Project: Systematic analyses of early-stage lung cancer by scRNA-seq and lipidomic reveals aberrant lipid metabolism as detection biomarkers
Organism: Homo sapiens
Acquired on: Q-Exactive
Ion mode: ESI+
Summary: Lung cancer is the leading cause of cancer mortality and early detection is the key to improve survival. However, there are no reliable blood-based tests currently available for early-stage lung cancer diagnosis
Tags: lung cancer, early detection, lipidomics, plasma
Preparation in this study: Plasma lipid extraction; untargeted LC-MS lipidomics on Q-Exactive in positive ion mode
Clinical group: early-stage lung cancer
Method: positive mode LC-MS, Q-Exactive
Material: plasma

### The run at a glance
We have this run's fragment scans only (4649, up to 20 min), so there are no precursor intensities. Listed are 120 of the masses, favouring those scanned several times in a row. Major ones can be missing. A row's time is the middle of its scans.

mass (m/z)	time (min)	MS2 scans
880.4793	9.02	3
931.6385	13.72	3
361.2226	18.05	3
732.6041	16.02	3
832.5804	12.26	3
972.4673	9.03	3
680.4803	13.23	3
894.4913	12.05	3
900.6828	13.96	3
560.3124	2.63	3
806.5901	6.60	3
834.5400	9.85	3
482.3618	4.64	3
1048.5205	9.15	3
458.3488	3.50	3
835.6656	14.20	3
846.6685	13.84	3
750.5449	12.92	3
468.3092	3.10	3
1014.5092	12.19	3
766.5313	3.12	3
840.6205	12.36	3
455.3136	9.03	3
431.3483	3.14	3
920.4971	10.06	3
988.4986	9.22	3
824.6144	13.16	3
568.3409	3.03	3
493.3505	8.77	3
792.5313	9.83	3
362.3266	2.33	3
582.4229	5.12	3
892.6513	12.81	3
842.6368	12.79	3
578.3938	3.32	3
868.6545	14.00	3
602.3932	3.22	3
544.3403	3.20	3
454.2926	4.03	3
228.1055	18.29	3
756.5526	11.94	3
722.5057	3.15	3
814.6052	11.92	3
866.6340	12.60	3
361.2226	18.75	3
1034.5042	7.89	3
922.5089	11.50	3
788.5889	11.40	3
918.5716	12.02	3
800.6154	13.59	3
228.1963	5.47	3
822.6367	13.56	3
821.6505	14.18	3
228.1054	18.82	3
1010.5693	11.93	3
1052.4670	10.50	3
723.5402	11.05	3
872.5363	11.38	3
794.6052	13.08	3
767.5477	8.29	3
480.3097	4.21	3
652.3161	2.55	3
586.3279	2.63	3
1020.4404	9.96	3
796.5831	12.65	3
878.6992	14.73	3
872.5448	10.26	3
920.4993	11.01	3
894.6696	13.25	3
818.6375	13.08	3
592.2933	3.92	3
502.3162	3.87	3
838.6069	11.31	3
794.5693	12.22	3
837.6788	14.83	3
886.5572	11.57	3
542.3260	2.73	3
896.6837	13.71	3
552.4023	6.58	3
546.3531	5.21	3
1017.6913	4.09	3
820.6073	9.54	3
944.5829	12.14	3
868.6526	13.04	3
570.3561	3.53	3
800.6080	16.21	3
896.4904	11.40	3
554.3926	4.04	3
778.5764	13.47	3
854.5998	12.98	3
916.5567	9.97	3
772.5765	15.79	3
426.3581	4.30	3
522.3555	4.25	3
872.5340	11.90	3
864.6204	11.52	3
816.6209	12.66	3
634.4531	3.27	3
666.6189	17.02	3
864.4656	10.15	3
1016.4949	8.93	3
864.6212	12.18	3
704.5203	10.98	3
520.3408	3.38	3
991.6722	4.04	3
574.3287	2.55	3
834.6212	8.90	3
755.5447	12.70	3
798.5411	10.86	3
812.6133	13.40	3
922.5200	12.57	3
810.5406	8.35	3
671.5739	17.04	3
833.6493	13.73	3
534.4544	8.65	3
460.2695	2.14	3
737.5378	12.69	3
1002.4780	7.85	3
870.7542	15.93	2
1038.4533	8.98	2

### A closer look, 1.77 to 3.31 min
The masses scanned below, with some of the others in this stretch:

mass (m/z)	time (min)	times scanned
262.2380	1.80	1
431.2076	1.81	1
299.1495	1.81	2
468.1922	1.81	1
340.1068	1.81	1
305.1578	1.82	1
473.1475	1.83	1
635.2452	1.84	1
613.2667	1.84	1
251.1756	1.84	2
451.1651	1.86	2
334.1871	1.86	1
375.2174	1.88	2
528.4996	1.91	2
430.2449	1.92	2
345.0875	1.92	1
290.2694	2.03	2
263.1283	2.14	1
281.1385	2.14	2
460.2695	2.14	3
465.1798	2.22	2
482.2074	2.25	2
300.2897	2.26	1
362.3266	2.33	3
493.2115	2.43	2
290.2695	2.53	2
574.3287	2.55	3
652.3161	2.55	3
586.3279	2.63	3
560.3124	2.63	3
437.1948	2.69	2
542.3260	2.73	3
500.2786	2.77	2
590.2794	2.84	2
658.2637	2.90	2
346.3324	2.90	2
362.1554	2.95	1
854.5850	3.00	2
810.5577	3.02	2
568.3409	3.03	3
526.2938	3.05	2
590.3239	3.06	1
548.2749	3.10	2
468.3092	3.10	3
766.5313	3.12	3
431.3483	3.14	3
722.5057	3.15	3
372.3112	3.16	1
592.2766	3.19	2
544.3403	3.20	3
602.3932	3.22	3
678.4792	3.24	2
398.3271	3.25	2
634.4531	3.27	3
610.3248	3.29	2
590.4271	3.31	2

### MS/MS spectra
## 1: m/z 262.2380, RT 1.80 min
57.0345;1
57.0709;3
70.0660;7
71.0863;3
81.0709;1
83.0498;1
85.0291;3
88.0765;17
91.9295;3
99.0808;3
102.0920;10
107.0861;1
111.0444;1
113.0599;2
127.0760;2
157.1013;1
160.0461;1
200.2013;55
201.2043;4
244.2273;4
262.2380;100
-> Tentatively 2-[2-(2-hydroxyethoxy)ethyl-octylamino]ethanol, CCCCCCCCN(CCO)CCOCCO (C14H31NO3, [M+H]+). Likely class: Organonitrogen compounds.
Possible structures for C14H31NO3 [M+H]+ (probability): 2-[2-(2-hydroxyethoxy)ethyl-octylamino]ethanol, CCCCCCCCN(CCO)CCOCCO, p=69% | not listed, p=31%
Peaks: 262.2380: C14H32NO3+ precursor | 244.2273: C14H30NO2+ loss of H2O | 200.2013: C12H26NO+ loss of C2H6O2 | 113.0599: C6H9O2+ | 102.0920: C5H12NO+ | 99.0808: C6H11O+ | 88.0765: C4H10NO+ | 85.0291: C4H5O2+ | 71.0863: C5H11+ | 70.0660: C4H8N+ | 57.0709: C4H9+

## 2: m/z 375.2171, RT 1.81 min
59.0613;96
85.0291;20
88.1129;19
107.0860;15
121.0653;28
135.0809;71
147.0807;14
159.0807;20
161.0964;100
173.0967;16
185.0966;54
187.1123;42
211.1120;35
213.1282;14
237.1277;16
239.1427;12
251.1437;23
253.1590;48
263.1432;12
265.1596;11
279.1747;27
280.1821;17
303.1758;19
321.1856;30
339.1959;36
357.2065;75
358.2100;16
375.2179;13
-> C22H30O5, seen as [M+H]+. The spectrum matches methylprednisolone, CC1CC2C(C(O)CC3(C)C2CCC3(O)C(=O)CO)C2(C)C=CC(=O)C=C12 (MSI level 2). Alternative with the same formula: CC1=C2CC(=O)C=CC2(C)C2C(O)CC3(C)C(CCC3(O)C(=O)CO)C2C1.
Peaks: 375.2179: C22H31O5+ precursor | 357.2065: C22H29O4+ loss of H2O | 339.1959: C22H27O3+ loss of 2 H2O | 321.1856: C22H25O2+ loss of 3 H2O | 303.1758: C22H23O+ | 279.1747: C20H23O+ | 265.1596: C19H21O+ | 263.1432: C19H19O+ | 253.1590: C18H21O+ | 239.1427: C17H19O+ | 213.1282: C15H17O+ | 211.1120: C15H15O+ | 187.1123: C13H15O+ | 185.0966: C13H13O+ | 173.0967: C12H13O+ | 161.0964: C11H13O+ | 159.0807: C11H11O+ | 147.0807: C10H11O+ | 135.0809: C9H11O+ | 121.0653: C8H9O+ | 107.0860: C8H11+

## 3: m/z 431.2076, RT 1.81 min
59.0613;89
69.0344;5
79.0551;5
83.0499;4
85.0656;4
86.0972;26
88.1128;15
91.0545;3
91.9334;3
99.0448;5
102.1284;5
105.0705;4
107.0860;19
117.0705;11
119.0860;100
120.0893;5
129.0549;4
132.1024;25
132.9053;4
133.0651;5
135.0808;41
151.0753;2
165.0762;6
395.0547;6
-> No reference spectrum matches. Candidate ion formulas, none certain: C25H27N4O3+, score 0.15. By mass alone: 119.0860 C9H11+, 117.0705 C9H9+, 107.0860 C8H11+, 88.1128 C5H14N+, 86.0972 C5H12N+, 59.0613 C2H7N2+. Often a marker: 86.0972 (leucine or isoleucine immonium); isomers are possible.

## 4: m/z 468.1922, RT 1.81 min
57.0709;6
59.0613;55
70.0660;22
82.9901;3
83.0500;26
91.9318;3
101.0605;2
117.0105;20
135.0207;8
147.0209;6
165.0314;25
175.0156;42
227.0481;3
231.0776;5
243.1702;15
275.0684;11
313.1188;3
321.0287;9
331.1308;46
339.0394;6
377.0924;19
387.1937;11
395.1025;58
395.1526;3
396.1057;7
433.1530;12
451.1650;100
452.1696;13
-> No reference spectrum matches. Candidate ion formulas, none certain: C21H31N3O7P+, score 0.19; C20H30N5O6S+, score 0.14. Neutral losses: NH3 to 451.1650. By mass alone: 70.0660 C4H8N+, 59.0613 C2H7N2+, 57.0709 C4H9+. Often a marker: 70.0660 (proline immonium); isomers are possible.

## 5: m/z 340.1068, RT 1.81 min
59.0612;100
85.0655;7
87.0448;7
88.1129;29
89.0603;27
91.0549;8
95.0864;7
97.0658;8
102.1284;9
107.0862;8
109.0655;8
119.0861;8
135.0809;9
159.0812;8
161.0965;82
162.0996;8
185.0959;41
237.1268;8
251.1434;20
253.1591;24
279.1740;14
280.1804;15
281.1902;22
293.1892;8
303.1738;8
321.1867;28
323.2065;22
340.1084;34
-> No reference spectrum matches. No confident formula. By mass alone: 119.0861 C9H11+, 107.0862 C8H11+, 102.1284 C6H16N+, 95.0864 C7H11+, 91.0549 C7H7+, 89.0603 C4H9O2+, 88.1129 C5H14N+, 87.0448 C4H7O2+, 59.0612 C2H7N2+. Often a marker: 89.0603 (polyethylene glycol unit); isomers are possible.

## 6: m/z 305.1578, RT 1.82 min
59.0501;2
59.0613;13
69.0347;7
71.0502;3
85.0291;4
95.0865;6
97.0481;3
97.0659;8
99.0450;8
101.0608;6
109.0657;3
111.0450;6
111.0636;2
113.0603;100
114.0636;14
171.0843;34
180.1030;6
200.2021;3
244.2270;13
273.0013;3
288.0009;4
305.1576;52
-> Likely Hexaethylene glycol, OCCOCCOCCOCCOCCOCCO (C12H26O7, [M+Na]+). Likely class: Organooxygen compounds. This ion alone may not settle the call.
Peaks: 305.1576: C12H26NaO7+ precursor | 113.0603: C6H9O2+ | 111.0450: C6H7O2+ | 101.0608: C5H9O2+ | 99.0450: C5H7O2+ | 97.0659: C6H9O+ | 95.0865: C7H11+ | 69.0347: C4H5O+

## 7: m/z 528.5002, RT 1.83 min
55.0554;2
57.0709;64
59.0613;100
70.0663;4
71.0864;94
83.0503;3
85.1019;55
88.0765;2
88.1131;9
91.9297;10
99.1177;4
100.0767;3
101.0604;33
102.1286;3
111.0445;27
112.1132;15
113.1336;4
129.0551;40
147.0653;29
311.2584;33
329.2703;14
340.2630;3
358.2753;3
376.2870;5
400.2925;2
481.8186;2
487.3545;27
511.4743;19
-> Likely formula C32H62O4 ([M+NH4]+, ion C32H66NO4+). Likely class: Fatty Acyls.
Possible structures for C32H62O4 [M+NH4]+ (probability): bis(11-methyldodecyl) hexanedioate, CC(C)CCCCCCCCCCOC(=O)CCCCC(=O)OCCCCCCCCCCC(C)C, p=16% | ditridecyl hexanedioate, CCCCCCCCCCCCCOC(=O)CCCCC(=O)OCCCCCCCCCCCCC, p=12% | not listed, p=72%
Peaks: 511.4743: C32H63O4+ loss of NH3 | 329.2703: C19H37O4+ | 147.0653: C6H11O4+ | 129.0551: C6H9O3+ | 111.0445: C6H7O2+ | 101.0604: C5H9O2+ | 99.1177: C7H15+ | 85.1019: C6H13+ | 71.0864: C5H11+ | 57.0709: C4H9+

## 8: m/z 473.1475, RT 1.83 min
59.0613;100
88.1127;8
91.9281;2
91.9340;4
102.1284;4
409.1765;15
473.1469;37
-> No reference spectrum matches. No confident formula. By mass alone: 88.1127 C5H14N+, 59.0613 C2H7N2+.

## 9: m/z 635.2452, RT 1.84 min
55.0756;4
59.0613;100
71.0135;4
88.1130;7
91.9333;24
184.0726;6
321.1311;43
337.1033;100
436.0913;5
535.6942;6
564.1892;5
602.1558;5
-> Likely formula C34H36N4O7 ([M+Na]+, ion C34H36N4NaO7+). Likely class: Tetrapyrroles and derivatives. This ion alone may not settle the call.
Peaks: 436.0913: C23H15N3NaO5+ | 88.1130: C5H14N+ | 59.0613: C2H7N2+

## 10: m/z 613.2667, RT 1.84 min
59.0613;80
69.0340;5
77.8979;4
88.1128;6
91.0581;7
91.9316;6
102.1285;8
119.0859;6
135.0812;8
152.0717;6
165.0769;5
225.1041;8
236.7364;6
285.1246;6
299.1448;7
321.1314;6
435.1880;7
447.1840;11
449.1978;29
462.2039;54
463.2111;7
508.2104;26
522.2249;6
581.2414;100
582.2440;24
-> Appears at about the same time as scan 9, and together they fit one molecule, C34H36N4O7, as [M+Na]+ there and [M+H]+ here. That would make the ion C34H37N4O7+.
Peaks: 581.2414: C33H33N4O6+ loss of CH4O | 522.2249: C28H32N3O7+ loss of C6H5N | 463.2111: C28H31O6+ | 462.2039: C26H28N3O5+ | 321.1314: C24H17O+ | 299.1448: C22H19O+ | 285.1246: C16H17N2O3+ | 225.1041: C14H13N2O+ | 152.0717: C8H10NO2+ | 135.0812: C9H11O+ | 119.0859: C9H11+ | 102.1285: C6H16N+ | 88.1128: C5H14N+ | 69.0340: C4H5O+ | 59.0613: C2H7N2+

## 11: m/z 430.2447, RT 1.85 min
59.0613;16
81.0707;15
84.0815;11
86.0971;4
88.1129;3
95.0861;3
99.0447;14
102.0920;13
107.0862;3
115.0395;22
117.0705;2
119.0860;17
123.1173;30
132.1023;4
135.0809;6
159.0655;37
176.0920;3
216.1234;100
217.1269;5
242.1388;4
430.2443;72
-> Likely COC(=O)CCC(=O)OCCN1C(C)(C)CC(OC(=O)CCC(=O)OC)CC1(C)C (C21H35NO8, [M+H]+).
Possible structures for C21H35NO8 [M+H]+ (probability): COC(=O)CCC(=O)OCCN1C(C)(C)CC(OC(=O)CCC(=O)OC)CC1(C)C, p=76% | not listed, p=24%
Peaks: 430.2443: C21H36NO8+ precursor | 242.1388: C12H20NO4+ | 216.1234: C10H18NO4+ | 159.0655: C7H11O4+ from *CCOC(=O)CCC(=O)OC | 135.0809: C9H11O+ | 132.1023: C6H14NO2+ | 123.1173: C9H15+ | 119.0860: C9H11+ | 115.0395: C5H7O3+ from *C(=O)CCC(=O)OC | 102.0920: C5H12NO+ | 99.0447: C5H7O2+ | 84.0815: C5H10N+ tetrahydropyridinium (piperidine type) | 81.0707: C6H9+

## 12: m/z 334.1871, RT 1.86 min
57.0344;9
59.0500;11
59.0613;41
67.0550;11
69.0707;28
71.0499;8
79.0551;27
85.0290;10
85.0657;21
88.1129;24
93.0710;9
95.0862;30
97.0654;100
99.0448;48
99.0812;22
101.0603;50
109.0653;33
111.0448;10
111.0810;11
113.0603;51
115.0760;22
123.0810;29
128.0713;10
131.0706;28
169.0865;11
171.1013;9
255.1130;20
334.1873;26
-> Ion formula C15H28NO7+; adduct and structure open.
Peaks: 334.1873: C15H28NO7+ precursor | 171.1013: C9H15O3+ | 169.0865: C9H13O3+ | 131.0706: C6H11O3+ | 123.0810: C8H11O+ | 115.0760: C6H11O2+ | 113.0603: C6H9O2+ | 111.0810: C7H11O+ | 111.0448: C6H7O2+ | 109.0653: C7H9O+ | 101.0603: C5H9O2+ | 99.0812: C6H11O+ | 99.0448: C5H7O2+ | 97.0654: C6H9O+ | 95.0862: C7H11+ | 93.0710: C7H9+ | 85.0657: C5H9O+ | 85.0290: C4H5O2+ | 79.0551: C6H7+ | 71.0499: C4H7O+ | 69.0707: C5H9+ | 67.0550: C5H7+ | 59.0500: C3H7O+ | 57.0344: C3H5O+

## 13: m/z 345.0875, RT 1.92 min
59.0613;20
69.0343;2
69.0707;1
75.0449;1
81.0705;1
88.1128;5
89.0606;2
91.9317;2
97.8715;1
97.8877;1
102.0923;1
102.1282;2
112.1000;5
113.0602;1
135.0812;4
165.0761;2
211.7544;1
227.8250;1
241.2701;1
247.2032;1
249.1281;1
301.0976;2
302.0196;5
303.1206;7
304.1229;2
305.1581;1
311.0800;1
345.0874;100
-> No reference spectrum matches. No confident formula. By mass alone: 102.1282 C6H16N+, 89.0606 C4H9O2+, 88.1128 C5H14N+, 81.0705 C6H9+, 69.0707 C5H9+, 59.0613 C2H7N2+.

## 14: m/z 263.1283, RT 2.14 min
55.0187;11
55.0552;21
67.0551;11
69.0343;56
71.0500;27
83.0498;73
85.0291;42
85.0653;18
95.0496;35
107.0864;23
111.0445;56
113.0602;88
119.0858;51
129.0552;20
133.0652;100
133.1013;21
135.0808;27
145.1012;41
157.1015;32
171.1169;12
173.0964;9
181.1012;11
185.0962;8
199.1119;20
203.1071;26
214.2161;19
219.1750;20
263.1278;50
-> Ion formula C15H19O4+; adduct and structure open.
Peaks: 263.1278: C15H19O4+ precursor | 203.1071: C13H15O2+ loss of C2H4O2 | 199.1119: C14H15O+ loss of CH2O2 + H2O | 185.0962: C13H13O+ loss of C2H6O3 | 181.1012: C14H13+ | 173.0964: C12H13O+ loss of C3H6O3 | 171.1169: C13H15+ loss of C2H4O4 | 157.1015: C12H13+ | 145.1012: C11H13+ | 135.0808: C9H11O+ | 133.1013: C10H13+ | 133.0652: C9H9O+ | 129.0552: C6H9O3+ | 119.0858: C9H11+ | 113.0602: C6H9O2+ | 111.0445: C6H7O2+ | 107.0864: C8H11+ | 95.0496: C6H7O+ | 85.0653: C5H9O+ | 85.0291: C4H5O2+ | 83.0498: C5H7O+ | 71.0500: C4H7O+ | 69.0343: C4H5O+ | 67.0551: C5H7+ | 55.0552: C4H7+ | 55.0187: C3H3O+

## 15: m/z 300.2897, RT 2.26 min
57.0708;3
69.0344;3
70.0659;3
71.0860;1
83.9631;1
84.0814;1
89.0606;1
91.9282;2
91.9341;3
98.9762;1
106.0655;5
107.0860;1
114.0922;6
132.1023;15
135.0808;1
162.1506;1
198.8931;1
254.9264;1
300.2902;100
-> Ion formula C18H38NO2+; adduct and structure open.
Peaks: 300.2902: C18H38NO2+ precursor | 162.1506: C8H20NO2+ | 132.1023: C6H14NO2+ | 114.0922: C6H12NO+ | 107.0860: C8H11+ | 84.0814: C5H10N+ | 71.0860: C5H11+ | 70.0659: C4H8N+ | 69.0344: C4H5O+ | 57.0708: C4H9+

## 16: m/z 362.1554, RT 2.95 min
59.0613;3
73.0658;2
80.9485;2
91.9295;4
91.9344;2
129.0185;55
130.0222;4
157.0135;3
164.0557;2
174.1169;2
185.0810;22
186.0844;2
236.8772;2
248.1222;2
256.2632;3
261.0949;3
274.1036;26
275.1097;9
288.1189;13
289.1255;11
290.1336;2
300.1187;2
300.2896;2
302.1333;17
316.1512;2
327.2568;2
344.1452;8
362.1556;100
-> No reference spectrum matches. No confident formula. Neutral losses: H2O to 344.1452. By mass alone: 59.0613 C2H7N2+.

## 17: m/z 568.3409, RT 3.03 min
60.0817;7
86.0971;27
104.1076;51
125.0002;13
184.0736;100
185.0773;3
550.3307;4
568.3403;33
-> Level 3: LPC 22:6 | C30H50NO7P | [M+H]+.
Peaks: 568.3403: C30H51NO7P+ precursor | 550.3307: C30H49NO6P+ loss of H2O | 125.0002: C2H6O4P+ | 104.1076: C5H14NO+ | 86.0971: C5H12N+ | 60.0817: C3H10N+

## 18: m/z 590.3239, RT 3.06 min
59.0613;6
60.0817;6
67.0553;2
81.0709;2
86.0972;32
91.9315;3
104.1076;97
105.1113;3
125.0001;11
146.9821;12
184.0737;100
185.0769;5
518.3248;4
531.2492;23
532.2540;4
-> Comes out with scan 17, and the two masses fit one molecule, C30H50NO7P, as [M+H]+ there and [M+Na]+ here. The ion is then C30H50NNaO7P+.
Peaks: 531.2492: C27H41NaO7P+ loss of C3H9N | 146.9821: C2H5NaO4P+ | 104.1076: C5H14NO+ | 86.0972: C5H12N+ | 60.0817: C3H10N+

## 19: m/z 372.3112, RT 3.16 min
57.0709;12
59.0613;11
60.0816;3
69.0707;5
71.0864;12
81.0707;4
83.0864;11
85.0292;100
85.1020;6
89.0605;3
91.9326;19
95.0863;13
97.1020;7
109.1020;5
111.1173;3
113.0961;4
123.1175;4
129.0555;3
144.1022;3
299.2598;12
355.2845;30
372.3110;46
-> Ion formula C21H42NO4+; adduct and structure open. Likely class: Fatty Acyls.
Peaks: 372.3110: C21H42NO4+ precursor | 355.2845: C21H39O4+ loss of NH3 | 299.2598: C18H35O3+ loss of C3H7NO | 109.1020: C8H13+ | 97.1020: C7H13+ | 95.0863: C7H11+ | 85.1020: C6H13+ | 85.0292: C4H5O2+ | 83.0864: C6H11+ | 81.0707: C6H9+ | 71.0864: C5H11+ | 69.0707: C5H9+ | 57.0709: C4H9+

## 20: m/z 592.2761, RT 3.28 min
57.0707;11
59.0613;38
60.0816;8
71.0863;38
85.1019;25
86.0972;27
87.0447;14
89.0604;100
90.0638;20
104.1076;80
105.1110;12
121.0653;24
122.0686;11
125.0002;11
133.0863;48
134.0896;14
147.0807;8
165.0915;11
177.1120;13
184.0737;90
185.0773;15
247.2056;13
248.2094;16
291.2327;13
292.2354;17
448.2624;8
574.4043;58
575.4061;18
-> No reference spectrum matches. No confident formula. By mass alone: 104.1076 C5H14NO+, 89.0604 C4H9O2+, 87.0447 C4H7O2+, 86.0972 C5H12N+, 85.1019 C6H13+, 71.0863 C5H11+, 60.0816 C3H10N+, 59.0613 C2H7N2+, 57.0707 C4H9+. Often a marker: 104.1076 (choline), 89.0604 (polyethylene glycol unit); isomers are possible.

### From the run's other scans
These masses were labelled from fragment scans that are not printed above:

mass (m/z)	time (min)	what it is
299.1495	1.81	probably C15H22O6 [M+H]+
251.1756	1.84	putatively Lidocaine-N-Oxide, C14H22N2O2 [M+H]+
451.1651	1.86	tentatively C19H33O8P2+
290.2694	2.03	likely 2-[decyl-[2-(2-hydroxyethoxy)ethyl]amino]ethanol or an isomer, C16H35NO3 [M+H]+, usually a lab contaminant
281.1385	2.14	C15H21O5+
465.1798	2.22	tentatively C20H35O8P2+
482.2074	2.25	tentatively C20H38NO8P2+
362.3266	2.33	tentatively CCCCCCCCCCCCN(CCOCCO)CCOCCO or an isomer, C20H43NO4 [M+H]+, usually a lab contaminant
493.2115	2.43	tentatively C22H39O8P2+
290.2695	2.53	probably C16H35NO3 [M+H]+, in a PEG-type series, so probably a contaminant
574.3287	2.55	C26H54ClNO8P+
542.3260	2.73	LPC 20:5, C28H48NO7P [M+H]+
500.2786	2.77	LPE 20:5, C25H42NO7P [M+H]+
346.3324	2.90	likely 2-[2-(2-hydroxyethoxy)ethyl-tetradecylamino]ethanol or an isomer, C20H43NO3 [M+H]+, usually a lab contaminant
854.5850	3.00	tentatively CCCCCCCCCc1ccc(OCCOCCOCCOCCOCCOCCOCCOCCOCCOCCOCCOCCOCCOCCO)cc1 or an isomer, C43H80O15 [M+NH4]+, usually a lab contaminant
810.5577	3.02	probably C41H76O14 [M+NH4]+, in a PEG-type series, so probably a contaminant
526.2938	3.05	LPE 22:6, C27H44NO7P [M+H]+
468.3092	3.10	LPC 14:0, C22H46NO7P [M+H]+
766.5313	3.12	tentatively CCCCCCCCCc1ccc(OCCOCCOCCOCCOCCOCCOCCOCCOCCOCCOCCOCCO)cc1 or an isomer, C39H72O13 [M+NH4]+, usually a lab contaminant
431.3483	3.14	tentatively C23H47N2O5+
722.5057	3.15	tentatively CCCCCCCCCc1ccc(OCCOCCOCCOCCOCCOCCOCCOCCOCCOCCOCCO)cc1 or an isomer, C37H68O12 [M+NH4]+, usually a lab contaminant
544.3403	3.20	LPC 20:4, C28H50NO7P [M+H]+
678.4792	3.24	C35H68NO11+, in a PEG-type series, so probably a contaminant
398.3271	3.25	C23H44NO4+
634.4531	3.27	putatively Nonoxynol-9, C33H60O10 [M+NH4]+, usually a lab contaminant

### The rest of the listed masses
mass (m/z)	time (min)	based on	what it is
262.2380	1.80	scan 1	tentatively 2-[2-(2-hydroxyethoxy)ethyl-octylamino]ethanol, C14H31NO3 [M+H]+, usually a lab contaminant
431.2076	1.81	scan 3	unknown
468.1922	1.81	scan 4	unknown
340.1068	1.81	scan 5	unknown
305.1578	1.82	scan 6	likely Hexaethylene glycol, C12H26O7 [M+Na]+, usually a lab contaminant
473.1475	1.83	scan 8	unknown
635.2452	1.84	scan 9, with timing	probably [M+Na]+ of the molecule that gives 613.2667 (C34H36N4O7)
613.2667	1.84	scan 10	probably C34H36N4O7 [M+H]+
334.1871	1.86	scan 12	C15H28NO7+
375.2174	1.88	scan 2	putatively methylprednisolone or an isomer, C22H30O5 [M+H]+
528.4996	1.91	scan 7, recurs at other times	probably C32H62O4 [M+NH4]+ (perhaps background, or a peak's tail)
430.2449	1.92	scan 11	likely COC(=O)CCC(=O)OCCN1C(C)(C)CC(OC(=O)CCC(=O)OC)CC1(C)C, C21H35NO8 [M+H]+, usually a lab contaminant
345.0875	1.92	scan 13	unknown
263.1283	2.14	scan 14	C15H19O4+
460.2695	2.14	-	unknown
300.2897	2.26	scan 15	C18H38NO2+
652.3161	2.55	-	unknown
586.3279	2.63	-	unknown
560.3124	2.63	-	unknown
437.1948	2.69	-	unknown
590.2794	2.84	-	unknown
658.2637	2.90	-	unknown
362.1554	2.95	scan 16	unknown
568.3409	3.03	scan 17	LPC 22:6, C30H50NO7P [M+H]+
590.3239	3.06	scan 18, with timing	probably [M+Na]+ of the molecule that gives 568.3409 (LPC 22:6)
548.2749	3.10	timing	probably [M+Na]+ of the molecule that gives 526.2938 (LPE 22:6)
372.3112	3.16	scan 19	C21H42NO4+
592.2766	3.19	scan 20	unknown
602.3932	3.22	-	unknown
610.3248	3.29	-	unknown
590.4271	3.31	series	likely a PEG-type polymer or detergent, in a series with steps of C2H4O

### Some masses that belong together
- At 1.84 min, 2 masses probably come from one molecule, C34H36N4O7: 613.2667 [M+H]+ and 635.2452 [M+Na]+.
- At 3.03 min, 2 masses probably come from one molecule, LPC 22:6 (C30H50NO7P): 568.3409 [M+H]+ and 590.3239 [M+Na]+.
- At 3.05 min, 2 masses probably come from one molecule, LPE 22:6 (C27H44NO7P): 526.2938 [M+H]+ and 548.2749 [M+Na]+.